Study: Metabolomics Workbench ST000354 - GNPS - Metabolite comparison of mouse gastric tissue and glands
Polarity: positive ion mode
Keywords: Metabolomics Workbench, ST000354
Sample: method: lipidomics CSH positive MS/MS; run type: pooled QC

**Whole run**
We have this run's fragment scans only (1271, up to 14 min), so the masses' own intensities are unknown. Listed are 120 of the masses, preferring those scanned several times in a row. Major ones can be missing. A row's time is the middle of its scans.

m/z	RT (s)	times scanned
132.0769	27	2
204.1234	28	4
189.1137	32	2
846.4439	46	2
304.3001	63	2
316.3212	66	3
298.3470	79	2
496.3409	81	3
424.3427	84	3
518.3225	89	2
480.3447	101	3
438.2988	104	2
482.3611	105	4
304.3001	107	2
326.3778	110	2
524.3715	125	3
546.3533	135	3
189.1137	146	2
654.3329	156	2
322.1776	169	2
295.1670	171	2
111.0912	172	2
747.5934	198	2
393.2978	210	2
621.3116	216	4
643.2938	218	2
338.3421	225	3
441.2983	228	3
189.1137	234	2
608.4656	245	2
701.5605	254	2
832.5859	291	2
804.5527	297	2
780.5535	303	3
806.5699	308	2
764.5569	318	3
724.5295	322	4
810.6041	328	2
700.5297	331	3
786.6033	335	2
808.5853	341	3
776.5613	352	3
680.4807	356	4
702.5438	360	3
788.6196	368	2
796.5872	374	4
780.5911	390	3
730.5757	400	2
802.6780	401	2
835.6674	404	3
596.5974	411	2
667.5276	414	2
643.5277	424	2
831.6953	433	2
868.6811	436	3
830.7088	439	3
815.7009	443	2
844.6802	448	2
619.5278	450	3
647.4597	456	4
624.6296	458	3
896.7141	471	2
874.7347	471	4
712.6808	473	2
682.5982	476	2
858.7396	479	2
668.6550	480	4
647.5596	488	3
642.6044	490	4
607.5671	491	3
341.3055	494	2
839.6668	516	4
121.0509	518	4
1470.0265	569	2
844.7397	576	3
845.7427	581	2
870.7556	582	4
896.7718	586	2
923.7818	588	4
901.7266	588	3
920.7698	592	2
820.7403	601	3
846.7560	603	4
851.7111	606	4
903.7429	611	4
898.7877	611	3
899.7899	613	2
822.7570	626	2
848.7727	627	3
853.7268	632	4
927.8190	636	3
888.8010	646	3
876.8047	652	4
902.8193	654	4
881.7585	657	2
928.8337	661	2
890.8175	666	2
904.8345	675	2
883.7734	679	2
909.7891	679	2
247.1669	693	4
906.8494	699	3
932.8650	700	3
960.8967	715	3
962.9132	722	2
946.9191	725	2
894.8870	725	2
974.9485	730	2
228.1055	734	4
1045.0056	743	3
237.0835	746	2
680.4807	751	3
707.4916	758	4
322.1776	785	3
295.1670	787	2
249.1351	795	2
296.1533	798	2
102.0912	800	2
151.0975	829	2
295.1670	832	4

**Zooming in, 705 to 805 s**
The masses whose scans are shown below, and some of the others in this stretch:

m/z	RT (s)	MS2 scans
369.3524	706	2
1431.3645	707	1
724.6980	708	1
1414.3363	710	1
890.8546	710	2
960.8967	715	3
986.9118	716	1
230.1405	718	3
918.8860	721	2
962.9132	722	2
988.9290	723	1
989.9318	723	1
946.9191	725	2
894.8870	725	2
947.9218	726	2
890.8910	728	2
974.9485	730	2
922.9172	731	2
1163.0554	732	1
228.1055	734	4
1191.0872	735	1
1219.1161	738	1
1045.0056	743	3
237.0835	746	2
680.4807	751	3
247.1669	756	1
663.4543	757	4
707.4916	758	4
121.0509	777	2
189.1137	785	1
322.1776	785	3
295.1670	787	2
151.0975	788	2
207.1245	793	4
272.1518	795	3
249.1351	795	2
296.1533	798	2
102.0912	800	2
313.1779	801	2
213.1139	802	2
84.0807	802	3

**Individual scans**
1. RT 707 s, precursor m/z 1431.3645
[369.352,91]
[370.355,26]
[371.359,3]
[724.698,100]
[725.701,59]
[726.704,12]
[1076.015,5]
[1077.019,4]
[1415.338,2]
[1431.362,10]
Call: The ion is C98H176NO4+. Another ion of the same compound would help confirm this. Some main peaks are unassigned, so the spectrum may be mixed.

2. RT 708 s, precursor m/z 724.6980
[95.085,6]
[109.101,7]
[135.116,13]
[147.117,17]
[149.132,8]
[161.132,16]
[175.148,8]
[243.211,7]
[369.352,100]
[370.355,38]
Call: [M+NH4]+ of CE 22:1, C49H86O2 (rule-based lipid annotation).
Peak assignments: 95.085 C7H11+ | 109.101 C8H13+ | 135.116 C10H15+ | 147.117 C11H15+ | 149.132 C11H17+ | 161.132 C12H17+ | 175.148 C13H19+ | 243.211 C18H27+ | 369.352 C27H45+

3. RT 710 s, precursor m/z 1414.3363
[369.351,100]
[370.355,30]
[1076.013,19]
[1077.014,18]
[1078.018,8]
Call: Elutes with scan 2, and the two masses fit one molecule, C49H86O2, as [M+NH4]+ there and [2M+H]+ here. Tentatively the lipid CE 22:1 (C49H86O2, [2M+H]+). Another ion of the same compound would help confirm this.
Peak assignments: 369.351 C27H45+ | 1076.013 C76H131O2+

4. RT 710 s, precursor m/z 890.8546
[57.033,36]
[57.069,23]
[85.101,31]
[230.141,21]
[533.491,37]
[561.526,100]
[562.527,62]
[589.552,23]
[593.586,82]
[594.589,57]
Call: The ion is C57H112NO5+.

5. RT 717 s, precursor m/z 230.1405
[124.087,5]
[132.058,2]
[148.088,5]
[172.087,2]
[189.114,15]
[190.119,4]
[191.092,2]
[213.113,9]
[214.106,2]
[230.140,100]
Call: Tentative composition C12H16N5+. This scan alone may not settle the call.
Peak assignments: 124.087 C6H10N3+ | 172.087 C10H10N3+ (C2H6N2 lost) | 189.114 C10H13N4+ (C2H3N lost) | 213.113 C12H13N4+ (NH3 lost) | 230.140 C12H16N5+ (precursor)

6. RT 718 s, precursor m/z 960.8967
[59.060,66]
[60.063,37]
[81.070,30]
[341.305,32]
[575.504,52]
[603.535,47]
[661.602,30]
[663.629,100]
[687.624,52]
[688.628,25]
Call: The ion is C61H118NO6+.

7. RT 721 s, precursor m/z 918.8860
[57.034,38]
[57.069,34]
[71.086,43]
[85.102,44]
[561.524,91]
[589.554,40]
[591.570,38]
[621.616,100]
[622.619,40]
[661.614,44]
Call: C59H116NO5+; most likely C59H112O5 as [M+NH4]+. No structure assigned.
Peak assignments: 57.034 C3H5O+ | 57.069 C4H9+ | 71.086 C5H11+ | 85.102 C6H13+ | 561.524 C37H69O3+ | 589.554 C39H73O3+ | 591.570 C39H75O3+ | 621.616 C41H81O3+ | 661.614 C43H81O4+

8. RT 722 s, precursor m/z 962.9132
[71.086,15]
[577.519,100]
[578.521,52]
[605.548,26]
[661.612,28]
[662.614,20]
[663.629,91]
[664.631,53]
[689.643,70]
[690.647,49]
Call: triacylglycerol; TG 58:1; C61H116O6; [M+NH4]+.
Peak assignments: 71.086 C5H11+ | 577.519 C37H69O4+ | 605.548 C39H73O4+ | 661.612 C43H81O4+ | 663.629 C43H83O4+ | 689.643 C45H85O4+

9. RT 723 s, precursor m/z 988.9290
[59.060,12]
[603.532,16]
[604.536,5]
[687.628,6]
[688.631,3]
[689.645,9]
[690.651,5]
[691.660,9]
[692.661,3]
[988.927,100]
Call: [M+NH4]+ of TG 60:2, C63H118O6 (rule-based lipid annotation).
Peak assignments: 603.532 C39H71O4+ | 687.628 C45H83O4+ | 689.645 C45H85O4+ | 691.660 C45H87O4+ | 988.927 C63H122NO6+ (precursor)

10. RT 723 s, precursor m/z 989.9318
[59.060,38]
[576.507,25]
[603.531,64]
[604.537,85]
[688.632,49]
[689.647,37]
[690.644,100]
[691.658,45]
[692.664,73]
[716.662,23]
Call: The ion is C63H122NO6+. What was isolated is the M+1 isotope of that ion.

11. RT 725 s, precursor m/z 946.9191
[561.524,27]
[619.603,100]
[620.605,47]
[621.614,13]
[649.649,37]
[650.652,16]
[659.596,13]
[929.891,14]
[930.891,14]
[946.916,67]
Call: Tentative composition C61H120NO5+.
Peak assignments: 561.524 C37H69O3+ | 619.603 C41H79O3+ | 649.649 C43H85O3+ | 929.891 C61H117O5+ (NH3 lost) | 946.916 C61H120NO5+ (precursor)

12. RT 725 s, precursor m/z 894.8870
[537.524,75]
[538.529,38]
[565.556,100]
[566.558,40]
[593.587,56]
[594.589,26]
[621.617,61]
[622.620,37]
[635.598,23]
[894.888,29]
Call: C57H116NO5+; most likely C57H112O5 as [M+NH4]+. No structure assigned. Class: Glycerolipids.
Peak assignments: 537.524 C35H69O3+ | 565.556 C37H73O3+ | 593.587 C39H77O3+ | 621.617 C41H81O3+ | 894.888 C57H116NO5+ (precursor)

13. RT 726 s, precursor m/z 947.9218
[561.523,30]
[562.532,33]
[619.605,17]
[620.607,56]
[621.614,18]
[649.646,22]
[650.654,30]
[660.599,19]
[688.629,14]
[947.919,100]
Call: Tentative composition C61H120NO5+.

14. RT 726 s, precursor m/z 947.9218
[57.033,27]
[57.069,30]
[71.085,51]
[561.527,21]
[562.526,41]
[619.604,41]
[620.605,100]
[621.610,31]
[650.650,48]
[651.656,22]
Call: Tentative composition C61H120NO5+. What was isolated is the M+1 isotope of that ion.

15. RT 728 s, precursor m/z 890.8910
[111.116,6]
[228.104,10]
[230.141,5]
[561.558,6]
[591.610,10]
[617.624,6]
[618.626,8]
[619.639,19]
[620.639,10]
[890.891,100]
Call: Tentatively the lipid Cer 58:1;O3 (C58H115NO4, [M+H]+).

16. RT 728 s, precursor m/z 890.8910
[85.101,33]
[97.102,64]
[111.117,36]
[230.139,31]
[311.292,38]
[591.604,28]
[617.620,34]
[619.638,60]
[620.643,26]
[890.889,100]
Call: Small ions: 111.117 C8H15+, 97.102 C7H13+, 85.101 C6H13+. No formula scored well. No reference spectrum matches.

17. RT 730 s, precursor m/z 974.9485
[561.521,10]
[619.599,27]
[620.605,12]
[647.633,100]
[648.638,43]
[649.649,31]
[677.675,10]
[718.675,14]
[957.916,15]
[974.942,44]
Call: C63H124NO5+; most likely C63H120O5 as [M+NH4]+. No structure assigned. Class: Glycerolipids. This scan alone may not settle the call.
Peak assignments: 561.521 C37H69O3+ | 619.599 C41H79O3+ | 647.633 C43H83O3+ | 649.649 C43H85O3+ | 957.916 C63H121O5+ (NH3 lost) | 974.942 C63H124NO5+ (precursor)

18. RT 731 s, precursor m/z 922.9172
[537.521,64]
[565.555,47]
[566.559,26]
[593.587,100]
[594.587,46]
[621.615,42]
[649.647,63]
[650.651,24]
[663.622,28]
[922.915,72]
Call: Tentative composition C59H120NO5+.
Peak assignments: 537.521 C35H69O3+ | 565.555 C37H73O3+ | 593.587 C39H77O3+ | 621.615 C41H81O3+ | 649.647 C43H85O3+ | 922.915 C59H120NO5+ (precursor)

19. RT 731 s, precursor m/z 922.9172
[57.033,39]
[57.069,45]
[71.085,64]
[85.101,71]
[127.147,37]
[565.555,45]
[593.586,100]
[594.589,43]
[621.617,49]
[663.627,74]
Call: Tentative composition C59H120NO5+.
Peak assignments: 57.033 C3H5O+ | 57.069 C4H9+ | 71.085 C5H11+ | 85.101 C6H13+ | 127.147 C9H19+ | 565.555 C37H73O3+ | 593.586 C39H77O3+ | 621.617 C41H81O3+

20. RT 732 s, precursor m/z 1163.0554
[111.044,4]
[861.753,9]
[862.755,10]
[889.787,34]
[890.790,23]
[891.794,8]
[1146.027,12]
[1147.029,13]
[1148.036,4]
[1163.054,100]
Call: Neutral losses: NH3 to 1146.027. Small ions: 111.044 C6H7O2+. No formula scored well. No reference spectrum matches.

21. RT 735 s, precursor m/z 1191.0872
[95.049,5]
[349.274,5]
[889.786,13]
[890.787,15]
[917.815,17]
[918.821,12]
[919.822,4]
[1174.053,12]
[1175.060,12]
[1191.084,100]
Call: Neutral losses: NH3 to 1174.053. Small ions: 95.049 C6H7O+. No formula scored well. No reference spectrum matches.

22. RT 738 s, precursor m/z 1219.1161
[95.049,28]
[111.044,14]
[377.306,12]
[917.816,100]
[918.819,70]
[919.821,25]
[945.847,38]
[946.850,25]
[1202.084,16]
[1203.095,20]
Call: Neutral losses: NH3 to 1202.084. Small ions: 111.044 C6H7O2+, 95.049 C6H7O+. No formula scored well. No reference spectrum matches.

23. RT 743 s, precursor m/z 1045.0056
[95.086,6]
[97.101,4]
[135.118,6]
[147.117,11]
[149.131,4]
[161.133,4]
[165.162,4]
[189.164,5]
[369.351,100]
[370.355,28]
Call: Small ions: 147.117 C11H15+, 95.086 C7H11+. No formula scored well. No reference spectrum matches.

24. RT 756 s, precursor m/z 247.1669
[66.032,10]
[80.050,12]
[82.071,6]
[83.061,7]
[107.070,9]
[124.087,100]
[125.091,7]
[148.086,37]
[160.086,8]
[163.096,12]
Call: The ion is C12H19N6+.
Peak assignments: 80.050 C5H6N+ | 124.087 C6H10N3+ | 148.086 C8H10N3+ (C4H9N3 lost) | 160.086 C9H10N3+ (C3H9N3 lost)

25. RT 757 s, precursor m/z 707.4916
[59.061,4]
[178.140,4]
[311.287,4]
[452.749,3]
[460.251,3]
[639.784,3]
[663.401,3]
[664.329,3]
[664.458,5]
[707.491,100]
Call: Small ions: 59.061 C2H7N2+. No formula scored well. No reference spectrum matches.

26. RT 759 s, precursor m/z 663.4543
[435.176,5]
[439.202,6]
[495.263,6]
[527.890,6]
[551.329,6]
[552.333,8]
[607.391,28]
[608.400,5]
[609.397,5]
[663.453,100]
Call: [M+H]+ of C42H63O4P; a weak lead is Tris(2,4-di-tert-butylphenyl)phosphate, CC(C)(C)c1ccc(OP(=O)(Oc2ccc(C(C)(C)C)cc2C(C)(C)C)Oc2ccc(C(C)(C)C)cc2C(C)(C)C)c(C(C)(C)C)c1 or something close to it. Class: Organic phosphoric acids and derivatives.
Chance of each structure for C42H63O4P [M+H]+: Tris(2,4-di-tert-butylphenyl)phosphate, CC(C)(C)c1ccc(OP(=O)(Oc2ccc(C(C)(C)C)cc2C(C)(C)C)Oc2ccc(C(C)(C)C)cc2C(C)(C)C)c(C(C)(C)C)c1 (15%) | something else (85%)
Peak assignments: 439.202 C26H32O4P+ | 495.263 C30H40O4P+ | 551.329 C34H48O4P+ | 607.391 C38H56O4P+ (C4H8 lost) | 608.400 C38H57O4P+• | 663.453 C42H64O4P+ (precursor)

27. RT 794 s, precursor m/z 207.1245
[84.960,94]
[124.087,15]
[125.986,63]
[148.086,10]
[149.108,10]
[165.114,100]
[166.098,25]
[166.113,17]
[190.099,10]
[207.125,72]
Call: Tentative composition C10H15N4O+. This scan alone may not settle the call.

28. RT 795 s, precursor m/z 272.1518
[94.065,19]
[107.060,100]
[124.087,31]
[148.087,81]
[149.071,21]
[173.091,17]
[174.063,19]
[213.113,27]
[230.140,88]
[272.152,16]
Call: Neutral losses: C2H2O to 230.140. Small ions: 124.087 C6H10N3+, 107.060 C6H7N2+, 94.065 C6H8N+. Tentative formulas, best first: C14H18N5O+ 0.16. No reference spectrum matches.

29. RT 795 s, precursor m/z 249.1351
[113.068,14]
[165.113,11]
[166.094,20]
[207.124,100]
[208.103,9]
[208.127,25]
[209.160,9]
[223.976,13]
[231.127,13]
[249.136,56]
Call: Neutral losses: C2H2O to 207.124. Tentative formulas, best first: C12H17N4O2+ 0.24. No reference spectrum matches.

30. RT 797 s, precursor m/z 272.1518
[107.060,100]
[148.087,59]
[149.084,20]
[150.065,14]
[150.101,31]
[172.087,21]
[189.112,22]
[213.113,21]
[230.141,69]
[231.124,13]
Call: Neutral losses: C2H2O to 230.141. Small ions: 148.087 C8H10N3+, 107.060 C6H7N2+. No formula scored well. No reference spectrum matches.

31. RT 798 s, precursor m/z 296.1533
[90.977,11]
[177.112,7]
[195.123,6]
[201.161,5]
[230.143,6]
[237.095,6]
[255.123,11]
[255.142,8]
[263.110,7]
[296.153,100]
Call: No formula scored well. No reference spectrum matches.

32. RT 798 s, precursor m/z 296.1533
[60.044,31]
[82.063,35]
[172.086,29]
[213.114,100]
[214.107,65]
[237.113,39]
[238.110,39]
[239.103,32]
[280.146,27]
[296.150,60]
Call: Small ions: 60.044 C2H6NO+. No formula scored well. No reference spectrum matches.

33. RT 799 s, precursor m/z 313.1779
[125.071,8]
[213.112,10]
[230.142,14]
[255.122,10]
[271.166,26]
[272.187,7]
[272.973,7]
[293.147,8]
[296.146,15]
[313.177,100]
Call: Neutral losses: C2H2O to 271.166. Small ions: 125.071 C6H9N2O+. No formula scored well. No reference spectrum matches.

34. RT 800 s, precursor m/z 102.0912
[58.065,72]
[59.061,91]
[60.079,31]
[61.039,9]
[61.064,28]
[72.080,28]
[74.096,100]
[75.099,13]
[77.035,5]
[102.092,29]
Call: The ion is C5H12NO+.
Peak assignments: 58.065 C3H8N+ (C2H4O lost) | 72.080 C4H10N+ (CH2O lost) | 74.096 C4H12N+ (CO lost) | 102.092 C5H12NO+ (precursor)

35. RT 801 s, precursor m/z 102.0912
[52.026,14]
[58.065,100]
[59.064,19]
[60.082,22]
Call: Tentative composition C5H12NO+.
Peak assignments: 58.065 C3H8N+ (C2H4O lost)

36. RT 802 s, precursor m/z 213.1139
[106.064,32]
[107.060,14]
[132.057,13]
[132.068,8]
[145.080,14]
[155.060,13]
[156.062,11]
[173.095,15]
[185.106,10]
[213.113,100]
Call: C12H13N4+; most likely C12H12N4 as [M+H]+. No structure assigned.

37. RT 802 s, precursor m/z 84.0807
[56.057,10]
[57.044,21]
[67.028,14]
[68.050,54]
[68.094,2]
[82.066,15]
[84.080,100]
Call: Tentative composition C5H10N+.

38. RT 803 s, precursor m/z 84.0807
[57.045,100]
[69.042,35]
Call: Tentative composition C5H10N+. This scan alone may not settle the call.

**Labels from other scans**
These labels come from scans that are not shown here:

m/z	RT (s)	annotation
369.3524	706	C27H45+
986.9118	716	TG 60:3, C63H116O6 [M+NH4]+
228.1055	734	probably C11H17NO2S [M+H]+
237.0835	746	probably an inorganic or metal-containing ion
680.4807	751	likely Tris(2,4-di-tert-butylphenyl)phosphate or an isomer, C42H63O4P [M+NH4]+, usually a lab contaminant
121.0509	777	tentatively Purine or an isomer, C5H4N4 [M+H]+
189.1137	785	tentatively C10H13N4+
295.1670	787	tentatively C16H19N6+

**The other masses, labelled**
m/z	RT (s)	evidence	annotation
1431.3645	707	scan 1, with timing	probably [2M+NH4]+ of the molecule that gives 724.6980 (CE 22:1)
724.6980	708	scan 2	CE 22:1, C49H86O2 [M+NH4]+
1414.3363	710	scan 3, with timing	probably [2M+H]+ of the molecule that gives 724.6980 (CE 22:1)
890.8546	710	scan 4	probably C57H112NO5+
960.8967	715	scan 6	probably C61H118NO6+
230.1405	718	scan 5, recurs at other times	tentatively C12H16N5+ (perhaps background, or a peak's tail)
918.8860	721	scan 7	probably C59H112O5 [M+NH4]+
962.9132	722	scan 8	TG 58:1, C61H116O6 [M+NH4]+
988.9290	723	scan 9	TG 60:2, C63H118O6 [M+NH4]+
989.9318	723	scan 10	perhaps an isotope peak of C63H122NO6+
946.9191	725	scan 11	tentatively C61H120NO5+
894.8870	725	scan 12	probably C57H112O5 [M+NH4]+
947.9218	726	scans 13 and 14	perhaps an isotope peak of C61H120NO5+
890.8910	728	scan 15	tentatively Cer 58:1;O3, C58H115NO4 [M+H]+
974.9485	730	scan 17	probably C63H120O5 [M+NH4]+
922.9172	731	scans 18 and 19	tentatively C59H120NO5+
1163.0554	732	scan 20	no label
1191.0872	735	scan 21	no label
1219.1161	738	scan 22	no label
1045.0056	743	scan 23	no label
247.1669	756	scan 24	C12H19N6+
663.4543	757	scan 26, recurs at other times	tentatively Tris(2,4-di-tert-butylphenyl)phosphate or an isomer, C42H63O4P [M+H]+, usually a lab contaminant (perhaps background, or a peak's tail)
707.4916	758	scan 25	no label
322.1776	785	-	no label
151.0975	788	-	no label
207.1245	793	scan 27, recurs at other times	tentatively C10H15N4O+ (perhaps background, or a peak's tail)
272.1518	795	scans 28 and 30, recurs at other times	no label (perhaps background, or a peak's tail)
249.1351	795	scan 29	no label
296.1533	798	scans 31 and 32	no label
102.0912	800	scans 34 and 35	C5H12NO+
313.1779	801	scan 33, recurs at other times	no label (perhaps background, or a peak's tail)
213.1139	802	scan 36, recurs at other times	probably C12H12N4 [M+H]+ (perhaps background, or a peak's tail)
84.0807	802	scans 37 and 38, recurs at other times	tentatively C5H10N+ (perhaps background, or a peak's tail)

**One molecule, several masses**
- At 708 s, 3 masses probably come from one molecule, CE 22:1 (C49H86O2): 724.6980 [M+NH4]+, 1414.3363 [2M+H]+ and 1431.3645 [2M+NH4]+.